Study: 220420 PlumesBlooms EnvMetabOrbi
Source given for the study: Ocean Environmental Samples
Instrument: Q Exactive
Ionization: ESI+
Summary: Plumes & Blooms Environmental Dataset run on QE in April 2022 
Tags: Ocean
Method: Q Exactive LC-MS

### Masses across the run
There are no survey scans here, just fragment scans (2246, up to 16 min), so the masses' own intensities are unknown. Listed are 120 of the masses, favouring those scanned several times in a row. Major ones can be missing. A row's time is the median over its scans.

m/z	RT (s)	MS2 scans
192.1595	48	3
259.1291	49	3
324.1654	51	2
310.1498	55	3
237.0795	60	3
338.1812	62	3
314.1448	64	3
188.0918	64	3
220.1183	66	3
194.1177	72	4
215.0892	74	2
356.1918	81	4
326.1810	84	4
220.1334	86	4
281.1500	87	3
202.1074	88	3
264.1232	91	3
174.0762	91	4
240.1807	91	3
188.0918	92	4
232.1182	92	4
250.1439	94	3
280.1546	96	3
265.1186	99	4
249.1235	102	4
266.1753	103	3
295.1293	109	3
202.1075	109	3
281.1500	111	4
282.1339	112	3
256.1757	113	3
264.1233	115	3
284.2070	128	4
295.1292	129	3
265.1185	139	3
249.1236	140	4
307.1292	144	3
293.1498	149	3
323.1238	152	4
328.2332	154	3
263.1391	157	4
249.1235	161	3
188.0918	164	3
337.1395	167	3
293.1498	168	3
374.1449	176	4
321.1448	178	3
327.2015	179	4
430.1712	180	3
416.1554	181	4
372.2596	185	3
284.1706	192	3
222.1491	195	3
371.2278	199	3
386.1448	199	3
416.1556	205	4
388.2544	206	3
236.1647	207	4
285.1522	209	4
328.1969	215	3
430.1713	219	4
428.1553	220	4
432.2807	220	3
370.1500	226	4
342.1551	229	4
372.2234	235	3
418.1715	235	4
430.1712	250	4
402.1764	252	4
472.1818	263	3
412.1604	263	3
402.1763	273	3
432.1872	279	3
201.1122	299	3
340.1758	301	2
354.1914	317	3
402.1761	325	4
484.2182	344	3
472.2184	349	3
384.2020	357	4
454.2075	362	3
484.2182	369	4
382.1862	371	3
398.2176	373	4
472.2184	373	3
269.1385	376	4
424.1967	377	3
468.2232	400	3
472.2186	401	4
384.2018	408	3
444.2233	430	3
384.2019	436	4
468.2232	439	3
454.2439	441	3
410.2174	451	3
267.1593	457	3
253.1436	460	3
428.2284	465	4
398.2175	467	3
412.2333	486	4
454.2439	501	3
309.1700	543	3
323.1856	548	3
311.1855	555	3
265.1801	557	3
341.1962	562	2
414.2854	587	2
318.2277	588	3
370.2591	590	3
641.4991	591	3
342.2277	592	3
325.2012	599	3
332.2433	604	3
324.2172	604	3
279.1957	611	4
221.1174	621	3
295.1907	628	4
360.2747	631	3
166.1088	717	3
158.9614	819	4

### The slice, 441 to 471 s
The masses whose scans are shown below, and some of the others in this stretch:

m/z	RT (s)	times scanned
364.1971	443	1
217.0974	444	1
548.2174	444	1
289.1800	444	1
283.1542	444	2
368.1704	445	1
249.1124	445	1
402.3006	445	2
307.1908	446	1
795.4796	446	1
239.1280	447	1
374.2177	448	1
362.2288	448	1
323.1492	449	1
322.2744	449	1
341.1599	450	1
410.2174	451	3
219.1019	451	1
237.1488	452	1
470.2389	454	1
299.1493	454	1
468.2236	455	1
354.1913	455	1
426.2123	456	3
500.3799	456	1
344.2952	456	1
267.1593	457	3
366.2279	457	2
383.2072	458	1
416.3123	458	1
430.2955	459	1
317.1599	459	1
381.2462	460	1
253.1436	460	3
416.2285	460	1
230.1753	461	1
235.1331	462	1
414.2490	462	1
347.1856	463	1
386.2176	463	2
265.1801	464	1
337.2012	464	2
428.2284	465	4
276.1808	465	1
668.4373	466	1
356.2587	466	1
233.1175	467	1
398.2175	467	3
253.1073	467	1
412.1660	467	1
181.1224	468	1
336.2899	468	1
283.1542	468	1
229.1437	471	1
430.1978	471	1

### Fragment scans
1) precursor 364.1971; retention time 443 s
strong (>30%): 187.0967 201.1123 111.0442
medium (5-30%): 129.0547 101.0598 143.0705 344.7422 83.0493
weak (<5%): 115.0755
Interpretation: Ion C16H30NO8+, likely [M+NH4]+ of C16H26O8; structure open. Likely class: Carboxylic acids and derivatives.
Annotated peaks:
83.0493 = C5H7O+
101.0598 = C5H9O2+
111.0442 = C6H7O2+
115.0755 = C6H11O2+
129.0547 = C6H9O3+
143.0705 = C7H11O3+
187.0967 = C9H15O4+
201.1123 = C10H17O4+

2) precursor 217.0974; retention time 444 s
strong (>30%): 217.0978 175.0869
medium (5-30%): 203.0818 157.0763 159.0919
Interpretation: Ion C12H13N2O2+, likely [M+H]+ of C12H12N2O2; structure open. Likely class: Diazanaphthalenes.
Annotated peaks:
157.0763 = C10H9N2+ (C2H4O2 lost)
159.0919 = C10H11N2+ (C2H2O2 lost)
175.0869 = C10H11N2O+ (C2H2O lost)
203.0818 = C11H11N2O2+ (CH2 lost)
217.0978 = precursor

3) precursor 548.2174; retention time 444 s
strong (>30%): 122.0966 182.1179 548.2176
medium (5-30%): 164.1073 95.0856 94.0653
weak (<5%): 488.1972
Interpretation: Small ions: 164.1073 C10H14NO+, 122.0966 C8H12N+, 95.0856 C7H11+, 94.0653 C6H8N+. Candidate ion formulas, none certain: C24H40NO9P2+ 0.45; C20H38NO16+ 0.29. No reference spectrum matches.

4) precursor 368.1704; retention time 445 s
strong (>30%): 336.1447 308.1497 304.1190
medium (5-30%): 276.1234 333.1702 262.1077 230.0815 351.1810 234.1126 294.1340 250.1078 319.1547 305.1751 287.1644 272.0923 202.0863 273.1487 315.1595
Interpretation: Ion C18H26NO7+, likely [M+H]+ of C18H25NO7; structure open.
Annotated peaks:
202.0863 = C12H12NO2+
234.1126 = C13H16NO3+
250.1078 = C13H16NO4+
262.1077 = C14H16NO4+
272.0923 = C15H14NO4+
273.1487 = C17H21O3+ (CH5NO4 lost)
276.1234 = C15H18NO4+ (C3H8O3 lost)
294.1340 = C15H20NO5+ (C3H6O2 lost)
304.1190 = C16H18NO5+
308.1497 = C16H22NO5+ (C2H4O2 lost)
336.1447 = C17H22NO6+ (CH4O lost)

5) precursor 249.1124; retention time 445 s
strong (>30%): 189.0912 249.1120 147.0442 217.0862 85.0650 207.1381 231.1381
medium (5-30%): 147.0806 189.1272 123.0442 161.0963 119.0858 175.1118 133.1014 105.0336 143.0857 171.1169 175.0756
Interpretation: Composition C14H17O4+; not identified further.
Annotated peaks:
85.0650 = C5H9O+
105.0336 = C7H5O+
119.0858 = C9H11+
123.0442 = C7H7O2+
133.1014 = C10H13+
143.0857 = C11H11+
147.0442 = C9H7O2+
147.0806 = C10H11O+
161.0963 = C11H13O+ (C3H4O3 lost)
171.1169 = C13H15+ (CH2O4 lost)
175.0756 = C11H11O2+ (C3H6O2 lost)
175.1118 = C12H15O+ (C2H2O3 lost)
189.0912 = C12H13O2+ (C2H4O2 lost)
217.0862 = C13H13O3+ (CH4O lost)
249.1120 = precursor

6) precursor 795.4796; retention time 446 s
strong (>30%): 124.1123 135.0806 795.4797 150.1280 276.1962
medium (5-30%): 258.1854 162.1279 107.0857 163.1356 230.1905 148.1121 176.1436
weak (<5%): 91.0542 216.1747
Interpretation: Small ions: 162.1279 C11H16N+, 150.1280 C10H16N+, 148.1121 C10H14N+, 135.0806 C9H11O+, 124.1123 C8H14N+, 107.0857 C8H11+. Formula: undetermined. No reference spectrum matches.

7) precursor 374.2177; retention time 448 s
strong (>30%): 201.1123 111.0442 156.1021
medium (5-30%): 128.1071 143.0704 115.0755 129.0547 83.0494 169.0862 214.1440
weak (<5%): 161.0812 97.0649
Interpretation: Tentative composition C18H32NO7+.
Annotated peaks:
83.0494 = C5H7O+
97.0649 = C6H9O+
111.0442 = C6H7O2+
115.0755 = C6H11O2+
128.1071 = C7H14NO+
129.0547 = C6H9O3+
143.0704 = C7H11O3+
156.1021 = C8H14NO2+
161.0812 = C7H13O4+
169.0862 = C9H13O3+
201.1123 = C10H17O4+
214.1440 = C11H20NO3+

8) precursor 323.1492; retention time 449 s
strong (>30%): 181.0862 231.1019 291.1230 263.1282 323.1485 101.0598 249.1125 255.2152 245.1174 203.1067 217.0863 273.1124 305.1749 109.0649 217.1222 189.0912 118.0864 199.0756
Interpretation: Composition C17H23O6+; not identified further.
Annotated peaks:
101.0598 = C5H9O2+
109.0649 = C7H9O+
181.0862 = C10H13O3+
189.0912 = C12H13O2+
203.1067 = C13H15O2+
217.0863 = C13H13O3+
217.1222 = C14H17O2+
231.1019 = C14H15O3+ (C3H8O3 lost)
245.1174 = C15H17O3+ (C2H6O3 lost)
249.1125 = C14H17O4+ (C3H6O2 lost)
263.1282 = C15H19O4+ (C2H4O2 lost)
273.1124 = C16H17O4+
291.1230 = C16H19O5+ (CH4O lost)
323.1485 = precursor

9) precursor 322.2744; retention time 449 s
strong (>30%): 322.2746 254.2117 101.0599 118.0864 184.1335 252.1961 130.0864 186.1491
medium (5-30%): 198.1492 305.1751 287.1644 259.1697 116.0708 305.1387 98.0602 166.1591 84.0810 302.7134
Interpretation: Ion C20H36NO2+, likely [M+H]+ of C20H35NO2; structure open.
Annotated peaks:
84.0810 = C5H10N+
98.0602 = C5H8NO+
101.0599 = C5H9O2+
116.0708 = C5H10NO2+
118.0864 = C5H12NO2+
130.0864 = C6H12NO2+
166.1591 = C11H20N+
184.1335 = C10H18NO2+
186.1491 = C10H20NO2+
198.1492 = C11H20NO2+
252.1961 = C15H26NO2+ (C5H10 lost)
254.2117 = C15H28NO2+ (C5H8 lost)
322.2746 = precursor

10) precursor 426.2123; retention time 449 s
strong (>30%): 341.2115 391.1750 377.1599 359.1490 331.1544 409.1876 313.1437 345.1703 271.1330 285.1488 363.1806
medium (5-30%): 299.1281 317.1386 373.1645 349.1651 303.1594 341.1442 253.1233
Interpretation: Composition C21H32NO8+; not identified further.
Annotated peaks:
285.1488 = C18H21O3+
299.1281 = C18H19O4+
303.1594 = C18H23O4+
313.1437 = C19H21O4+
317.1386 = C18H21O5+
331.1544 = C19H23O5+
345.1703 = C20H25O5+
349.1651 = C19H25O6+ (C2H7NO2 lost)
359.1490 = C20H23O6+
363.1806 = C20H27O6+ (CH5NO2 lost)
373.1645 = C21H25O6+ (2 H2O + NH3 lost)
377.1599 = C20H25O7+
391.1750 = C21H27O7+ (H2O + NH3 lost)

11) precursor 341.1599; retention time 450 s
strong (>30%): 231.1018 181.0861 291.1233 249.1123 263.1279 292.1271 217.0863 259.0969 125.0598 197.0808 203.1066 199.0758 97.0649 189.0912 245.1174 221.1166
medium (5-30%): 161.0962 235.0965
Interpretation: Ion C17H25O7+, likely [M+H]+ of C17H24O7; structure open.
Annotated peaks:
97.0649 = C6H9O+
125.0598 = C7H9O2+
161.0962 = C11H13O+
181.0861 = C10H13O3+
189.0912 = C12H13O2+
197.0808 = C10H13O4+
203.1066 = C13H15O2+
221.1166 = C13H17O3+
231.1018 = C14H15O3+
235.0965 = C13H15O4+
245.1174 = C15H17O3+
249.1123 = C14H17O4+ (C3H8O3 lost)
259.0969 = C15H15O4+
263.1279 = C15H19O4+ (C2H6O3 lost)
291.1233 = C16H19O5+

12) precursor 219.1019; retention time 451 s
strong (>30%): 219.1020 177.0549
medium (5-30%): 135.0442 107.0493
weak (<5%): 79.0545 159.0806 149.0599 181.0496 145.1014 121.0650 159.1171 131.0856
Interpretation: Composition C13H15O3+; not identified further.
Annotated peaks:
79.0545 = C6H7+
107.0493 = C7H7O+
121.0650 = C8H9O+ (C5H6O2 lost)
131.0856 = C10H11+ (C3H4O3 lost)
135.0442 = C8H7O2+ (C5H8O lost)
145.1014 = C11H13+ (C2H2O3 lost)
149.0599 = C9H9O2+ (C4H6O lost)
159.0806 = C11H11O+ (C2H4O2 lost)
177.0549 = C10H9O3+ (C3H6 lost)
219.1020 = precursor

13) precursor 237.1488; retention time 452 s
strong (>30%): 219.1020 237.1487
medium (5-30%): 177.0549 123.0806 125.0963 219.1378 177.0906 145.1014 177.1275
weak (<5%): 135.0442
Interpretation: Ion C14H21O3+, likely [M+H]+ of C14H20O3; structure open. Some main peaks are unassigned, so the spectrum may be mixed.

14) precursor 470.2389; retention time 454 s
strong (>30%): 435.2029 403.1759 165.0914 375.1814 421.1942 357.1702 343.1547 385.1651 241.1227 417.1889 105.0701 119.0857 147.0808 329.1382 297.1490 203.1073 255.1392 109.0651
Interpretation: Ion C23H36NO9+, likely [M+NH4]+ of C23H32O9; structure open.
Annotated peaks:
105.0701 = C8H9+
109.0651 = C7H9O+
119.0857 = C9H11+
147.0808 = C10H11O+
165.0914 = C10H13O2+
203.1073 = C13H15O2+
241.1227 = C16H17O2+
255.1392 = C17H19O2+
343.1547 = C20H23O5+
357.1702 = C21H25O5+
375.1814 = C21H27O6+
385.1651 = C22H25O6+
403.1759 = C22H27O7+
435.2029 = C23H31O8+ (H2O + NH3 lost)

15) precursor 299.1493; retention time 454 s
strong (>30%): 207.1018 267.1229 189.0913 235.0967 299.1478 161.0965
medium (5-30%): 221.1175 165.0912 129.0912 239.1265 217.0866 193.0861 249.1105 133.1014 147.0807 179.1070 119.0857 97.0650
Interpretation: Ion C15H23O6+, likely [M+H]+ of C15H22O6; structure open.
Annotated peaks:
97.0650 = C6H9O+
119.0857 = C9H11+
129.0912 = C7H13O2+
133.1014 = C10H13+
147.0807 = C10H11O+
161.0965 = C11H13O+
165.0912 = C10H13O2+
179.1070 = C11H15O2+
189.0913 = C12H13O2+
193.0861 = C11H13O3+
207.1018 = C12H15O3+ (C3H8O3 lost)
217.0866 = C13H13O3+
221.1175 = C13H17O3+ (C2H6O3 lost)
235.0967 = C13H15O4+
267.1229 = C14H19O5+ (CH4O lost)
299.1478 = precursor

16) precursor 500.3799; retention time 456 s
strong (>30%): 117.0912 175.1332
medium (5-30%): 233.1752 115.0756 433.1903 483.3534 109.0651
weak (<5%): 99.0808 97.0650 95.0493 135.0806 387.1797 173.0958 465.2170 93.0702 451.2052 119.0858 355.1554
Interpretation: Likely PPG (8), CC(O)COC(C)COC(C)COC(C)COC(C)COC(C)COC(C)COC(C)CO (C24H50O9, [M+NH4]+). Likely class: Organooxygen compounds.
Annotated peaks:
93.0702 = C7H9+
95.0493 = C6H7O+
97.0650 = C6H9O+
99.0808 = C6H11O+
109.0651 = C7H9O+
115.0756 = C6H11O2+
117.0912 = C6H13O2+
119.0858 = C9H11+
135.0806 = C9H11O+
173.0958 = C12H13O+
175.1332 = C9H19O3+
233.1752 = C12H25O4+
483.3534 = C24H51O9+ (NH3 lost)
Chance of each structure for C24H50O9 [M+NH4]+:
0.71 PPG (8), CC(O)COC(C)COC(C)COC(C)COC(C)COC(C)COC(C)COC(C)CO
0.05 OCCCOCCCOCCCOCCCOCCCOCCCOCCCOCCCO
0.04 CC(O)COC(C)COC(C)COC(C)COCC(C)OCC(C)OCC(C)OCC(C)O
0.20 not listed

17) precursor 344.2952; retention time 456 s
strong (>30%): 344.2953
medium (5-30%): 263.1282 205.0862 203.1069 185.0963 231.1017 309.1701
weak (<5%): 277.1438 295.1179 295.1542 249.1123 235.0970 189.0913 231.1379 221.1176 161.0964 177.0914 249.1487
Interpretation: Formula: undetermined. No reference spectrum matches.

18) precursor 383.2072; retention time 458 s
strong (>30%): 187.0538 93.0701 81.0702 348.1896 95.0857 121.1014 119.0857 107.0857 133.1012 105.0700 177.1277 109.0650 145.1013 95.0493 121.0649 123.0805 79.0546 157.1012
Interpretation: Tentative composition C20H31O7+. This ion alone may not settle the call.
Annotated peaks:
79.0546 = C6H7+
81.0702 = C6H9+
93.0701 = C7H9+
95.0493 = C6H7O+
95.0857 = C7H11+
105.0700 = C8H9+
107.0857 = C8H11+
109.0650 = C7H9O+
119.0857 = C9H11+
121.0649 = C8H9O+
121.1014 = C9H13+
123.0805 = C8H11O+
133.1012 = C10H13+
145.1013 = C11H13+
157.1012 = C12H13+
177.1277 = C12H17O+

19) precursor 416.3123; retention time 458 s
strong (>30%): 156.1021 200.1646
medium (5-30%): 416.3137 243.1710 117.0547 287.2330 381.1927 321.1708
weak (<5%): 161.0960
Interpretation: Candidate ion formulas, none certain: C21H42N3O5+ 0.66. The first would be C21H41N3O5 as [M+H]+. Under C21H42N3O5+: peaks explained: 287.2330 C15H31N2O3+, 243.1710 C12H23N2O3+, 200.1646 C11H22NO2+, 161.0960 C11H13O+, 156.1021 C8H14NO2+, 117.0547 C5H9O3+. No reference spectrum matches.

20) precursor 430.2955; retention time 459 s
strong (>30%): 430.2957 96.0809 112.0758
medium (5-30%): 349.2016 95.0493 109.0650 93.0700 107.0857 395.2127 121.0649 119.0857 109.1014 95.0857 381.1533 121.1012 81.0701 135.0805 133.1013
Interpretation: Composition C26H40NO4+; not identified further. A better scan would help confirm this.
Annotated peaks:
81.0701 = C6H9+
93.0700 = C7H9+
95.0493 = C6H7O+
95.0857 = C7H11+
96.0809 = C6H10N+
107.0857 = C8H11+
109.0650 = C7H9O+
109.1014 = C8H13+
112.0758 = C6H10NO+
119.0857 = C9H11+
121.0649 = C8H9O+
121.1012 = C9H13+
133.1013 = C10H13+
135.0805 = C9H11O+
430.2957 = precursor

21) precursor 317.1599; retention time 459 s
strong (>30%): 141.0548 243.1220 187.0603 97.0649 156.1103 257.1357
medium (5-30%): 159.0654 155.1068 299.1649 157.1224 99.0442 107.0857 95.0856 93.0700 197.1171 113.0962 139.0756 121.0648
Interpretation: Ion C15H25O7+, likely [M+H]+ of C15H24O7; structure open. A better scan would help confirm this.
Annotated peaks:
93.0700 = C7H9+
95.0856 = C7H11+
97.0649 = C6H9O+
99.0442 = C5H7O2+
107.0857 = C8H11+
113.0962 = C7H13O+
121.0648 = C8H9O+
139.0756 = C8H11O2+
141.0548 = C7H9O3+
155.1068 = C9H15O2+
157.1224 = C9H17O2+
159.0654 = C7H11O4+
187.0603 = C8H11O5+
197.1171 = C11H17O3+

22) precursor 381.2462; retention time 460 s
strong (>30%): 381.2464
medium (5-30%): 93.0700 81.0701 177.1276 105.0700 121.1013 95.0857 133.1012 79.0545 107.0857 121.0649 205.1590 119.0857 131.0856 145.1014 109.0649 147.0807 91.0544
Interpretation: Candidate ion formulas, none certain: C22H37O3S+ 0.54. Under C22H37O3S+: assigned product ions: 205.1590 C14H21O+, 177.1276 C12H17O+, 147.0807 C10H11O+, 145.1014 C11H13+, 133.1012 C10H13+, 131.0856 C10H11+, 121.1013 C9H13+, 121.0649 C8H9O+, 119.0857 C9H11+, 109.0649 C7H9O+, 107.0857 C8H11+, 105.0700 C8H9+, 95.0857 C7H11+, 93.0700 C7H9+, 91.0544 C7H7+, 81.0701 C6H9+, 79.0545 C6H7+. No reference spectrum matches.

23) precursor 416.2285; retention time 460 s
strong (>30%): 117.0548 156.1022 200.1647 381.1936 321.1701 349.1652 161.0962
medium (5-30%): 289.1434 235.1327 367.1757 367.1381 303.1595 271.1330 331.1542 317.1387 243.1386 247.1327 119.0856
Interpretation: Composition C20H34NO8+; not identified further.
Annotated peaks:
117.0548 = C5H9O3+
119.0856 = C9H11+
156.1022 = C8H14NO2+
161.0962 = C11H13O+
200.1647 = C11H22NO2+
235.1327 = C14H19O3+
271.1330 = C17H19O3+
289.1434 = C17H21O4+
303.1595 = C18H23O4+
317.1387 = C18H21O5+
321.1701 = C18H25O5+
331.1542 = C19H23O5+
349.1652 = C19H25O6+
367.1757 = C19H27O7+

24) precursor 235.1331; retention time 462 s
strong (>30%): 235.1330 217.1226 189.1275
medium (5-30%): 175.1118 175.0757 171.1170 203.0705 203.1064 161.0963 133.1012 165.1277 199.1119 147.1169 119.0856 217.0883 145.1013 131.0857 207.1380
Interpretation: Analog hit: parthenolide | C=C1C(=O)OC2C1CCC(C)=CCCC1(C)OC21 | [M+H]+ | delta -14.0157 | -CH2. Ion C14H19O3+, neutral C14H18O3. The formula is firmer than the structure.
Annotated peaks:
119.0856 = C9H11+
131.0857 = C10H11+
133.1012 = C10H13+
145.1013 = C11H13+ (C3H6O3 lost)
147.1169 = C11H15+ (C3H4O3 lost)
161.0963 = C11H13O+ (C3H6O2 lost)
171.1170 = C13H15+ (CH2O2 + H2O lost)
175.0757 = C11H11O2+ (C3H8O lost)
175.1118 = C12H15O+ (C2H4O2 lost)
189.1275 = C13H17O+ (CH2O2 lost)
199.1119 = C14H15O+ (2 H2O lost)
203.1064 = C13H15O2+ (CH4O lost)
217.1226 = C14H17O2+ (H2O lost)
235.1330 = precursor

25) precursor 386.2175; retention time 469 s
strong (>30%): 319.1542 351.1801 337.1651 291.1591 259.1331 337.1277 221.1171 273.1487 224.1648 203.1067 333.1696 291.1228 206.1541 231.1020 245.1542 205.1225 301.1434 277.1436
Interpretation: Composition C19H32NO7+; not identified further.
Annotated peaks:
203.1067 = C13H15O2+
205.1225 = C13H17O2+
206.1541 = C13H20NO+
221.1171 = C13H17O3+
224.1648 = C13H22NO2+
245.1542 = C16H21O2+
259.1331 = C16H19O3+
273.1487 = C17H21O3+
277.1436 = C16H21O4+
291.1228 = C16H19O5+
291.1591 = C17H23O4+
301.1434 = C18H21O4+
319.1542 = C18H23O5+
333.1696 = C19H25O5+ (2 H2O + NH3 lost)
337.1651 = C18H25O6+
351.1801 = C19H27O6+ (H2O + NH3 lost)

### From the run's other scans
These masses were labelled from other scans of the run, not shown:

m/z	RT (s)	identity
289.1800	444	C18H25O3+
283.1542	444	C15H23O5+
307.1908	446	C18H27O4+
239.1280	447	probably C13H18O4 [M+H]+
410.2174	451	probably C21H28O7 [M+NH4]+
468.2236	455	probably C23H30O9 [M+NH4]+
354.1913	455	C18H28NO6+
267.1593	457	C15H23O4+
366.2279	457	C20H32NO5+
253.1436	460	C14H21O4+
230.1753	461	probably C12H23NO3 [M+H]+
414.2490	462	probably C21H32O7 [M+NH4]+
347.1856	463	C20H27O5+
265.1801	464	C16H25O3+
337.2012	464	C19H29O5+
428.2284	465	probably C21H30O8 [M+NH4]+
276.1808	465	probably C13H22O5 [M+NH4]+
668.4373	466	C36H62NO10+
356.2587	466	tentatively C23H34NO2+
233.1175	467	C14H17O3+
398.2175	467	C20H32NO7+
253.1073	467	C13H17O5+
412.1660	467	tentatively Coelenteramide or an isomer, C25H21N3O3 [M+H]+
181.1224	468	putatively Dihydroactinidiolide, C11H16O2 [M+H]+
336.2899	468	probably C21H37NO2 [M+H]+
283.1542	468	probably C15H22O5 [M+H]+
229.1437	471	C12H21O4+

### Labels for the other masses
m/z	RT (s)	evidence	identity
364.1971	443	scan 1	probably C16H26O8 [M+NH4]+
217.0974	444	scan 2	probably C12H12N2O2 [M+H]+
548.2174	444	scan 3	unassigned
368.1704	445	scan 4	probably C18H25NO7 [M+H]+
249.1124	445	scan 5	C14H17O4+
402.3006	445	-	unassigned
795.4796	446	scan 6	unassigned
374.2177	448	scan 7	tentatively C18H32NO7+
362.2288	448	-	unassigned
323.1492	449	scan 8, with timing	probably [M+H-H2O]+ of the molecule that gives 341.1599 (C17H24O7)
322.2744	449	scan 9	probably C20H35NO2 [M+H]+
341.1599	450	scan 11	probably C17H24O7 [M+H]+
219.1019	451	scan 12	C13H15O3+
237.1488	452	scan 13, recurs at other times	probably C14H20O3 [M+H]+ (the spectrum may be mixed) (perhaps background, or a peak's tail)
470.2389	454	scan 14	probably C23H32O9 [M+NH4]+
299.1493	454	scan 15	probably C15H22O6 [M+H]+
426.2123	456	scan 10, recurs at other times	C21H32NO8+ (perhaps background, or a peak's tail)
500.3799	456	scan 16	likely PPG (8), C24H50O9 [M+NH4]+, usually a lab contaminant
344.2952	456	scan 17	unassigned
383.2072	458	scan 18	tentatively C20H31O7+
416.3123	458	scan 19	unassigned
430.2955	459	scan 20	probably C26H40NO4+
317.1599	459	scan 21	probably C15H24O7 [M+H]+
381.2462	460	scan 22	unassigned
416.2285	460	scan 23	C20H34NO8+
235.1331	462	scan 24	probably C14H18O3 [M+H]+
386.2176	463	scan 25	C19H32NO7+
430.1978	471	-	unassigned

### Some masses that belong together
- At 450 s, 2 masses probably come from one molecule, C17H24O7: 341.1599 [M+H]+ and 323.1492 [M+H-H2O]+.